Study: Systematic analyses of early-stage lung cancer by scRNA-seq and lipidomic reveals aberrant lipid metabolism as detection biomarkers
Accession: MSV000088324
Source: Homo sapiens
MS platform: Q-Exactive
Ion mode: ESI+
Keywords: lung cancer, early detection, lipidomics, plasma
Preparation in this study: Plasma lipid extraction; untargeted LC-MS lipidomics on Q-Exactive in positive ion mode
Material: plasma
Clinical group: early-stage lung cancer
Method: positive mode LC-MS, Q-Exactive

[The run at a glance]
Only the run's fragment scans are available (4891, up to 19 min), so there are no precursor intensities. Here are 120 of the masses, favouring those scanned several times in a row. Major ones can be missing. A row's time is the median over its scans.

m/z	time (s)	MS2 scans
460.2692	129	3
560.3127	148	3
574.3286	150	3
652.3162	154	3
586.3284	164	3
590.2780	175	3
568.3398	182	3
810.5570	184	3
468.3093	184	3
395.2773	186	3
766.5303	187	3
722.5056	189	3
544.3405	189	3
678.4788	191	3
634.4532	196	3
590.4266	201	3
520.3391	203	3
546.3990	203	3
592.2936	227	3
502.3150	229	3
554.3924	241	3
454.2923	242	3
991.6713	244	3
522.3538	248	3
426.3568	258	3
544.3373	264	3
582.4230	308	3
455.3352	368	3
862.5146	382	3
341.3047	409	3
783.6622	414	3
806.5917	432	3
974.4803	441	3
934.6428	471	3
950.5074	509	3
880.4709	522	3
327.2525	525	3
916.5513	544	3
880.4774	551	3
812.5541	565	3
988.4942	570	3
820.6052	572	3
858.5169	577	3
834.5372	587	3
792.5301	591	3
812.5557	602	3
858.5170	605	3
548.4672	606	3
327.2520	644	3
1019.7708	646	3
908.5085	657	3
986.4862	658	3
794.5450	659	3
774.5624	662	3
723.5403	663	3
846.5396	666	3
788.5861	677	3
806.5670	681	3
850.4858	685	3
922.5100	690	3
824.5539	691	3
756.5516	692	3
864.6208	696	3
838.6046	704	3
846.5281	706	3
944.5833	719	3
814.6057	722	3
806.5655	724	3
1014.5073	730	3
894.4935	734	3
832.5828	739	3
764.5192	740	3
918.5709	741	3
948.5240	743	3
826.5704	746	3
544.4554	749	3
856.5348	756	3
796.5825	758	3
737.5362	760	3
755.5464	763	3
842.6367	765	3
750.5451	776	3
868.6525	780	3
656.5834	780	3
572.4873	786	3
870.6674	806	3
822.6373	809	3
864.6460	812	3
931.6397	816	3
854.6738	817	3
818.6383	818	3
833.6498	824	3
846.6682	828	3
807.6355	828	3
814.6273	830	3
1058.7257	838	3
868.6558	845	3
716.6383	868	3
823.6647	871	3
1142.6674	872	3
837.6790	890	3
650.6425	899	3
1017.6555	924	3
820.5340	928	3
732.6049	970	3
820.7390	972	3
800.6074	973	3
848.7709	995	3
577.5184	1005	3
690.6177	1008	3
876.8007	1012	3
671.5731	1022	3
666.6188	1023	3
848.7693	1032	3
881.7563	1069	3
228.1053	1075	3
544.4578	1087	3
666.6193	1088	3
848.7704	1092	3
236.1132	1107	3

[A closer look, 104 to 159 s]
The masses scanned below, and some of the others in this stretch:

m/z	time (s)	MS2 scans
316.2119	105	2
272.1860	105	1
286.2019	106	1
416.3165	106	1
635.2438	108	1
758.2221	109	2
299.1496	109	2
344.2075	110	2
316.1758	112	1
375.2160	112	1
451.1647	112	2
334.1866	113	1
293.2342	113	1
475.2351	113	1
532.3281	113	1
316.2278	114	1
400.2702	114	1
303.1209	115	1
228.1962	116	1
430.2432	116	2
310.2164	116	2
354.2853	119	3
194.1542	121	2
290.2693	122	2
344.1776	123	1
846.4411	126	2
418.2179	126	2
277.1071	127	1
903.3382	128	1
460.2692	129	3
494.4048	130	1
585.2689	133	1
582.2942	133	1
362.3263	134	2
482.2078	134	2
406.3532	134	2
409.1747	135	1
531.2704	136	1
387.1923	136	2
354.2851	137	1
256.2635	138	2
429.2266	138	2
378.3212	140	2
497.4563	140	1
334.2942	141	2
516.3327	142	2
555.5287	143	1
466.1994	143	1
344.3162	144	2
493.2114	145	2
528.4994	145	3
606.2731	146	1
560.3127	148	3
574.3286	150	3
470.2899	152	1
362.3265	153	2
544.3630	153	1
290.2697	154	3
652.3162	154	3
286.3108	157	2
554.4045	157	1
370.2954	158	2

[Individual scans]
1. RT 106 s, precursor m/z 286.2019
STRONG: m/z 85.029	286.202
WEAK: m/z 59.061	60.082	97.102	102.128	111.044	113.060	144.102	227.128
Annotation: Ion formula C15H28NO4+; adduct and structure open. (p = 1.00). Likely class: Fatty Acyls.
Peak formulas, by exact mass: 60.082: C3H10N+; 85.029: C4H5O2+; 113.060: C6H9O2+ loss of C9H19NO2; 227.128: C12H19O4+ loss of C3H9N; 286.202: C15H28NO4+ precursor

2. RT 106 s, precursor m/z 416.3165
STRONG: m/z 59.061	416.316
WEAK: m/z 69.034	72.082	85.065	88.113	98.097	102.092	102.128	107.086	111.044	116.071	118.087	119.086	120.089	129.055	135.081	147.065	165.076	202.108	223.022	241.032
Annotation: By mass alone: 118.087 C5H12NO2+, 116.071 C5H10NO2+, 102.128 C6H16N+, 98.097 C6H12N+, 88.113 C5H14N+, 72.082 C4H10N+, 59.061 C2H7N2+. Formula: undetermined. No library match.

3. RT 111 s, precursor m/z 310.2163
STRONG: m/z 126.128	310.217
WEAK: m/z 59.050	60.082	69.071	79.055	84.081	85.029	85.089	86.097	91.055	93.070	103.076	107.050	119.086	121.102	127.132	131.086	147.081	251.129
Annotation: [M+H]+ of C21H27NO: Benproperine, CC(COc1ccccc1Cc1ccccc1)N1CCCCC1. (p = 0.99). Likely class: Benzene and substituted derivatives.
Peak formulas, by exact mass: 59.050: C3H7O+; 84.081: C5H10N+ tetrahydropyridinium (piperidine type); 86.097: C5H12N+ (piece *N1CCCCC1); 91.055: C7H7+ benzyl/tropylium; 107.050: C7H7O+; 119.086: C9H11+ loss of C12H17NO; 126.128: C8H16N+ (piece *CC(C)N1CCCCC1); 310.217: C21H28NO+ precursor
Ranked candidates for C21H27NO [M+H]+: Benproperine, CC(COc1ccccc1Cc1ccccc1)N1CCCCC1 (99%); not listed (1%)

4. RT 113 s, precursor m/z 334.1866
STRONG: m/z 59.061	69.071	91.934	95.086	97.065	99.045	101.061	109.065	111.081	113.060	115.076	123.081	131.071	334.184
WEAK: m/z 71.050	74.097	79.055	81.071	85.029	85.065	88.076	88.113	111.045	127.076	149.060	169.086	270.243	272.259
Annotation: C15H28NO7+; most likely C15H24O7 as [M+NH4]+. No structure assigned. (p = 0.87).
Peak formulas, by exact mass: 69.071: C5H9+; 71.050: C4H7O+; 79.055: C6H7+; 81.071: C6H9+; 85.029: C4H5O2+; 85.065: C5H9O+; 95.086: C7H11+; 97.065: C6H9O+; 99.045: C5H7O2+; 101.061: C5H9O2+; 109.065: C7H9O+; 111.045: C6H7O2+; 111.081: C7H11O+; 113.060: C6H9O2+; 115.076: C6H11O2+; 123.081: C8H11O+; 127.076: C7H11O2+; 131.071: C6H11O3+; 149.060: C9H9O2+; 169.086: C9H13O3+ loss of C6H15NO4; 334.184: C15H28NO7+ precursor
Ranked candidates for C15H24O7 [M+NH4]+: CC1(C)OCC(C2OC(C)(C)OC2C2OC(C)(C)OC2=O)O1 (11%); not listed (89%)

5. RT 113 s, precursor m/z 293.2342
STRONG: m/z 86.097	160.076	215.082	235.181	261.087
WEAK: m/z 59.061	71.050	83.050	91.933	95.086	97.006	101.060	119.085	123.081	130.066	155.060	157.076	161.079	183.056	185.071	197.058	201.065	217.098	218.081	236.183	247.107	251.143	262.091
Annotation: By mass alone: 86.097 C5H12N+, 59.061 C2H7N2+. Formula: undetermined. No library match.

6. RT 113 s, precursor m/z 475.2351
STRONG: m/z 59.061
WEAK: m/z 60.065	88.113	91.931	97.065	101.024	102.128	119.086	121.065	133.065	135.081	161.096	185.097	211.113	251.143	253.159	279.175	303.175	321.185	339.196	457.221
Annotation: Ion formula C26H35O8+; adduct and structure open. Much of the strong signal is not assigned to this ion.

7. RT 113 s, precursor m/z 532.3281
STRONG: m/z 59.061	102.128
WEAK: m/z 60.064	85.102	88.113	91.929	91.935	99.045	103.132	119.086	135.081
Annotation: By mass alone: 102.128 C6H16N+, 88.113 C5H14N+, 85.102 C6H13+, 59.061 C2H7N2+. Formula: undetermined. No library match.

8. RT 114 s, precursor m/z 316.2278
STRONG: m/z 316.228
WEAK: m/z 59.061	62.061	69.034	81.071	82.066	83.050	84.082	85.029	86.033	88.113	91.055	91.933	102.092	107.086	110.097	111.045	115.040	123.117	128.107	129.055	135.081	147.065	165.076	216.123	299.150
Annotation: Best ion formula, uncertain: C20H30NO2+. (p = 0.55).
Peak formulas, by exact mass: 69.034: C4H5O+; 81.071: C6H9+; 83.050: C5H7O+; 84.082: C5H10N+; 85.029: C4H5O2+; 88.113: C5H14N+; 91.055: C7H7+; 102.092: C5H12NO+; 107.086: C8H11+; 110.097: C7H12N+; 111.045: C6H7O2+; 123.117: C9H15+ loss of C11H15NO2; 128.107: C7H14NO+ loss of C13H16O; 135.081: C9H11O+ loss of C11H19NO; 316.228: C20H30NO2+ precursor

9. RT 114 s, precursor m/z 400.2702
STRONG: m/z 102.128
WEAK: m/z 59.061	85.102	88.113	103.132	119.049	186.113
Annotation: By mass alone: 102.128 C6H16N+, 88.113 C5H14N+, 85.102 C6H13+, 59.061 C2H7N2+. Formula: undetermined. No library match.

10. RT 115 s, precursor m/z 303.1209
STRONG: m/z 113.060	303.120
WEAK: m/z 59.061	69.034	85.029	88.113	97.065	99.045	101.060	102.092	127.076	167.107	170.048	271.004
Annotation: By mass alone: 88.113 C5H14N+, 85.029 C4H5O2+, 59.061 C2H7N2+. Formula: undetermined. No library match.

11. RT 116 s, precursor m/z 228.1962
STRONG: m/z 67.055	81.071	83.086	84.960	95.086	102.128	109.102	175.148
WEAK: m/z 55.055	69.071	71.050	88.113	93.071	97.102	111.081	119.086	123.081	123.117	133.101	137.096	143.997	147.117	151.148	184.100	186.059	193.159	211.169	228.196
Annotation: C13H26NO2+; most likely C13H25NO2 as [M+H]+. No structure assigned. (p = 0.84).
Peak formulas, by exact mass: 55.055: C4H7+ loss of C9H19NO2; 67.055: C5H7+ loss of C8H19NO2; 69.071: C5H9+ loss of C8H17NO2; 71.050: C4H7O+ loss of C9H19NO; 81.071: C6H9+ loss of C7H17NO2; 83.086: C6H11+ loss of C7H15NO2; 88.113: C5H14N+ loss of C8H12O2; 93.071: C7H9+; 95.086: C7H11+ loss of C6H15NO2; 97.102: C7H13+ loss of C6H13NO2; 102.128: C6H16N+ loss of C7H10O2; 109.102: C8H13+ loss of C5H13NO2; 111.081: C7H11O+ loss of C6H15NO; 119.086: C9H11+; 123.081: C8H11O+; 123.117: C9H15+ loss of C4H11NO2; 133.101: C10H13+; 147.117: C11H15+; 151.148: C11H19+ loss of C2H7NO2; 175.148: C13H19+ loss of 2 H2O + NH3; 193.159: C13H21O+ loss of H2O + NH3; 211.169: C13H23O2+ loss of NH3; 228.196: C13H26NO2+ precursor

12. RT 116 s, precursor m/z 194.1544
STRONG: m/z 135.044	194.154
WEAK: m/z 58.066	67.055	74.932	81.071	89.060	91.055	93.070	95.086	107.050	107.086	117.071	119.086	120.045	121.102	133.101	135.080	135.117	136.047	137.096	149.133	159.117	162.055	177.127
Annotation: C12H20NO+; most likely C12H19NO as [M+H]+. No structure assigned.

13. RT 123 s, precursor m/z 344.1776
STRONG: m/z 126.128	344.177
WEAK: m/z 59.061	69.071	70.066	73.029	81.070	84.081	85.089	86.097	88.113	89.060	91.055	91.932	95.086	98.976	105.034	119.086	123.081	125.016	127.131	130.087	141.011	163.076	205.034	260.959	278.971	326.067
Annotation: By mass alone: 126.128 C8H16N+, 119.086 C9H11+, 91.055 C7H7+, 89.060 C4H9O2+, 88.113 C5H14N+, 86.097 C5H12N+, 84.081 C5H10N+, 69.071 C5H9+, 59.061 C2H7N2+. Formula: undetermined. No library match.

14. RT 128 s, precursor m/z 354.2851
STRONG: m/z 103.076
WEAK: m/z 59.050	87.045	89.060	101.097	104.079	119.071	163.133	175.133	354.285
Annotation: C17H40NO6+; most likely C17H36O6 as [M+NH4]+. No structure assigned. (p = 0.95). Likely class: Organooxygen compounds.
Peak formulas, by exact mass: 59.050: C3H7O+; 87.045: C4H7O2+; 103.076: C5H11O2+; 175.133: C9H19O3+; 354.285: C17H40NO6+ precursor
Ranked candidates for C17H36O6 [M+NH4]+: CCCCOCCOCCOCOCCOCCOCCCC (42%); not listed (58%)

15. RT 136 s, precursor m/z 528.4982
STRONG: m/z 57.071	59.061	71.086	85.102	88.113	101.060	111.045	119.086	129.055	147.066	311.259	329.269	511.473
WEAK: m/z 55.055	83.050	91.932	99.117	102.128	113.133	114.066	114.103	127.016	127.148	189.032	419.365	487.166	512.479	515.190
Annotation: Ion formula C32H66NO4+; adduct and structure open. (p = 1.00). Likely class: Fatty Acyls.
Peak formulas, by exact mass: 57.071: C4H9+; 71.086: C5H11+; 83.050: C5H7O+; 85.102: C6H13+; 99.117: C7H15+; 101.060: C5H9O2+; 111.045: C6H7O2+; 113.133: C8H17+; 119.086: C9H11+; 129.055: C6H9O3+; 147.066: C6H11O4+; 329.269: C19H37O4+ loss of C13H29N; 511.473: C32H63O4+ loss of NH3

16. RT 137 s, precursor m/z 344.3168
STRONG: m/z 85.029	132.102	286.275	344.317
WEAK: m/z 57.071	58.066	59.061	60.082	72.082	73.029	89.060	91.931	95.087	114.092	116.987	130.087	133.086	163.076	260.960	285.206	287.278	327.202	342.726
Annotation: Ion formula C20H42NO3+; adduct and structure open. (p = 0.98).
Peak formulas, by exact mass: 72.082: C4H10N+; 85.029: C4H5O2+; 130.087: C6H12NO2+; 132.102: C6H14NO2+; 286.275: C17H36NO2+ loss of C3H6O; 344.317: C20H42NO3+ precursor

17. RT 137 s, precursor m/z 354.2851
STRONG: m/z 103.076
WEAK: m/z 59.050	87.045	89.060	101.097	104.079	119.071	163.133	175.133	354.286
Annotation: C17H40NO6+; most likely C17H36O6 as [M+NH4]+. No structure assigned. (p = 0.95). Likely class: Organooxygen compounds.
Peak formulas, by exact mass: 59.050: C3H7O+; 87.045: C4H7O2+; 103.076: C5H11O2+; 175.133: C9H19O3+; 354.286: C17H40NO6+ precursor
Ranked candidates for C17H36O6 [M+NH4]+: CCCCOCCOCCOCOCCOCCOCCCC (42%); not listed (58%)

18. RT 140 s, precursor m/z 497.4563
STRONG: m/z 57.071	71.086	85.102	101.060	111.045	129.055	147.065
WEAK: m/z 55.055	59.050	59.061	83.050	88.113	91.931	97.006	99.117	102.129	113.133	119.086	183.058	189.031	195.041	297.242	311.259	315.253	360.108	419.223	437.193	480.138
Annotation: Ion formula C31H61O4+; adduct and structure open. (p = 0.99). Likely class: Fatty Acyls.
Peak formulas, by exact mass: 57.071: C4H9+; 71.086: C5H11+; 83.050: C5H7O+; 85.102: C6H13+; 99.117: C7H15+; 101.060: C5H9O2+; 111.045: C6H7O2+; 113.133: C8H17+; 119.086: C9H11+; 129.055: C6H9O3+; 147.065: C6H11O4+; 297.242: C18H33O3+; 311.259: C19H35O3+ loss of C12H26O; 315.253: C18H35O4+ loss of C13H26

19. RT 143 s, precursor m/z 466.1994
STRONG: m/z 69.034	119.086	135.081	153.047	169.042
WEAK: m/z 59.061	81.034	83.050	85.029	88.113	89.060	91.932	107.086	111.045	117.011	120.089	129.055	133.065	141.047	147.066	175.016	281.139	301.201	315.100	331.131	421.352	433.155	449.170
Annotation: Best ion formula, uncertain: C24H33ClNO6+. This ion alone may not settle the call. (p = 0.56).
Peak formulas, by exact mass: 69.034: C4H5O+; 83.050: C5H7O+; 85.029: C4H5O2+; 107.086: C8H11+; 111.045: C6H7O2+; 119.086: C9H11+; 129.055: C6H9O3+; 135.081: C9H11O+; 141.047: C8H10Cl+; 147.066: C6H11O4+; 153.047: C9H10Cl+; 169.042: C9H10ClO+; 175.016: C7H8ClO3+; 301.201: C16H29O5+ loss of C8H4ClNO; 315.100: C15H20ClO5+ loss of C9H13NO; 331.131: C16H24ClO5+ loss of C8H9NO

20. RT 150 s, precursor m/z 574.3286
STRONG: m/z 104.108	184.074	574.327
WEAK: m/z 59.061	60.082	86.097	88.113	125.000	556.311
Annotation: Best ion formula, uncertain: C26H54ClNO8P+. This scan alone may not settle the call. (p = 0.87).
Peak formulas, by exact mass: 60.082: C3H10N+; 86.097: C5H12N+; 104.108: C5H14NO+; 574.327: C26H54ClNO8P+ precursor
Ranked candidates for C26H54ClNO8P [M]+: CCCCCCCCC(O)C(Cl)CCCCCCCC(=O)OC(CO)CO[P+]([O-])(O)OCC[N+](C)(C)C (12%); not listed (88%)

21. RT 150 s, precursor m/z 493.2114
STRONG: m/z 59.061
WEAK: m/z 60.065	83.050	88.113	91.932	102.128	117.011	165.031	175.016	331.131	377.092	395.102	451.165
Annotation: Best ion formula, uncertain: C22H39O8P2+. This ion alone may not settle the call. Much of the strong signal is not assigned to this ion.

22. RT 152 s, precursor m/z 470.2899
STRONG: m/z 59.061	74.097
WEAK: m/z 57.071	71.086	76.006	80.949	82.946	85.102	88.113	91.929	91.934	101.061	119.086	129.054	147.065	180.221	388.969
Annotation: By mass alone: 88.113 C5H14N+, 74.097 C4H12N+, 71.086 C5H11+, 59.061 C2H7N2+, 57.071 C4H9+. Formula: undetermined. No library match.

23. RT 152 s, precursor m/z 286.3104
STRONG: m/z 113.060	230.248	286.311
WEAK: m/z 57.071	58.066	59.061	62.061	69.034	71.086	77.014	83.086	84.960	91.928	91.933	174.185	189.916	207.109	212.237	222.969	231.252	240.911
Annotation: Best ion formula, uncertain: C18H40NO+. (p = 0.80).
Peak formulas, by exact mass: 57.071: C4H9+; 62.061: C2H8NO+; 71.086: C5H11+; 212.237: C14H30N+ loss of C4H10O; 230.248: C14H32NO+ loss of C4H8; 286.311: C18H40NO+ precursor

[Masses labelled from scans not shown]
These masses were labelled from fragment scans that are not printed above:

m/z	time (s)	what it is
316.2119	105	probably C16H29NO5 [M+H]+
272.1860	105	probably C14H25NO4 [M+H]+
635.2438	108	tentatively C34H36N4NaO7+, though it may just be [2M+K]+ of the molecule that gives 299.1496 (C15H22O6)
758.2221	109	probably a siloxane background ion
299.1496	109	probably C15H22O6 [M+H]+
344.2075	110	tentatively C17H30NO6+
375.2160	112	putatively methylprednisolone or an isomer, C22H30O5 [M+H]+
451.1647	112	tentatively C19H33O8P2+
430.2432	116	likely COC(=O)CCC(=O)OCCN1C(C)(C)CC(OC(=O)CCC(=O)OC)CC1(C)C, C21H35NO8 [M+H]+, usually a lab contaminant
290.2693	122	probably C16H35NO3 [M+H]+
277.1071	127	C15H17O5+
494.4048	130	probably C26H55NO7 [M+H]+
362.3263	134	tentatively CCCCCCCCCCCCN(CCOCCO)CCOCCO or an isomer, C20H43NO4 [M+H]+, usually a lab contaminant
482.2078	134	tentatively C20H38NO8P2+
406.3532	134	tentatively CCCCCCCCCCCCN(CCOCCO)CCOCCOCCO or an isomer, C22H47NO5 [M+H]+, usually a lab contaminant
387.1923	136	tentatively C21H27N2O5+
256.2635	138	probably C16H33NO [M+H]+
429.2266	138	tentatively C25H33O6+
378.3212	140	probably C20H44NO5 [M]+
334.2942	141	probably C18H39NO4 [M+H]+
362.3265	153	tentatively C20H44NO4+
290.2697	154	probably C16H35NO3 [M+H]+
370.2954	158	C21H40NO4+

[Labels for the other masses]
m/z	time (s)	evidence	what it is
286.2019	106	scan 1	C15H28NO4+
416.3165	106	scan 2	unlabelled
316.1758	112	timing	probably [M+NH4]+ of the molecule that gives 299.1496 (C15H22O6)
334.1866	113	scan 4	probably C15H24O7 [M+NH4]+
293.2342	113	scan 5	unlabelled
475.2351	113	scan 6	probably C26H35O8+ (the spectrum may be mixed)
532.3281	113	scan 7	unlabelled
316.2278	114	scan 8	tentatively C20H30NO2+
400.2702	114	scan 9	unlabelled
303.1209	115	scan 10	unlabelled
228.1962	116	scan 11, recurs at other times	probably C13H25NO2 [M+H]+ (perhaps background, or a peak's tail)
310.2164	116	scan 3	Benproperine, C21H27NO [M+H]+
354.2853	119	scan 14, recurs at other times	probably C17H36O6 [M+NH4]+ (perhaps background, or a peak's tail)
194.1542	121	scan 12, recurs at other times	probably C12H19NO [M+H]+ (perhaps background, or a peak's tail)
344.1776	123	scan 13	unlabelled
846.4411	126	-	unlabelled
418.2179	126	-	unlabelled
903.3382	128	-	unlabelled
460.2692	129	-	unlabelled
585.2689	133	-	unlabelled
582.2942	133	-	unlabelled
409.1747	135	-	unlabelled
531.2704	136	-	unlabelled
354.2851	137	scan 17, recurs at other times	probably C17H36O6 [M+NH4]+ (perhaps background, or a peak's tail)
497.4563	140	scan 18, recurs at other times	C31H61O4+ (perhaps background, or a peak's tail)
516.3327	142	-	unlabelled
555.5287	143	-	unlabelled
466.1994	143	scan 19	tentatively C24H33ClNO6+
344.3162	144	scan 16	C20H42NO3+
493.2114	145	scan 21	tentatively C22H39O8P2+ (the spectrum may be mixed)
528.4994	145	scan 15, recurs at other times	C32H66NO4+ (perhaps background, or a peak's tail)
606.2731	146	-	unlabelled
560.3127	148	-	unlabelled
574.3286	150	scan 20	tentatively C26H54ClNO8P+
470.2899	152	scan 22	unlabelled
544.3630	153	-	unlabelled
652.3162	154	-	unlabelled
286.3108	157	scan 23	tentatively C18H40NO+
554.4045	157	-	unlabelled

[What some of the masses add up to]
- At 109 s, 2 masses probably come from one molecule, C15H22O6: 299.1496 [M+H]+ and 316.1758 [M+NH4]+.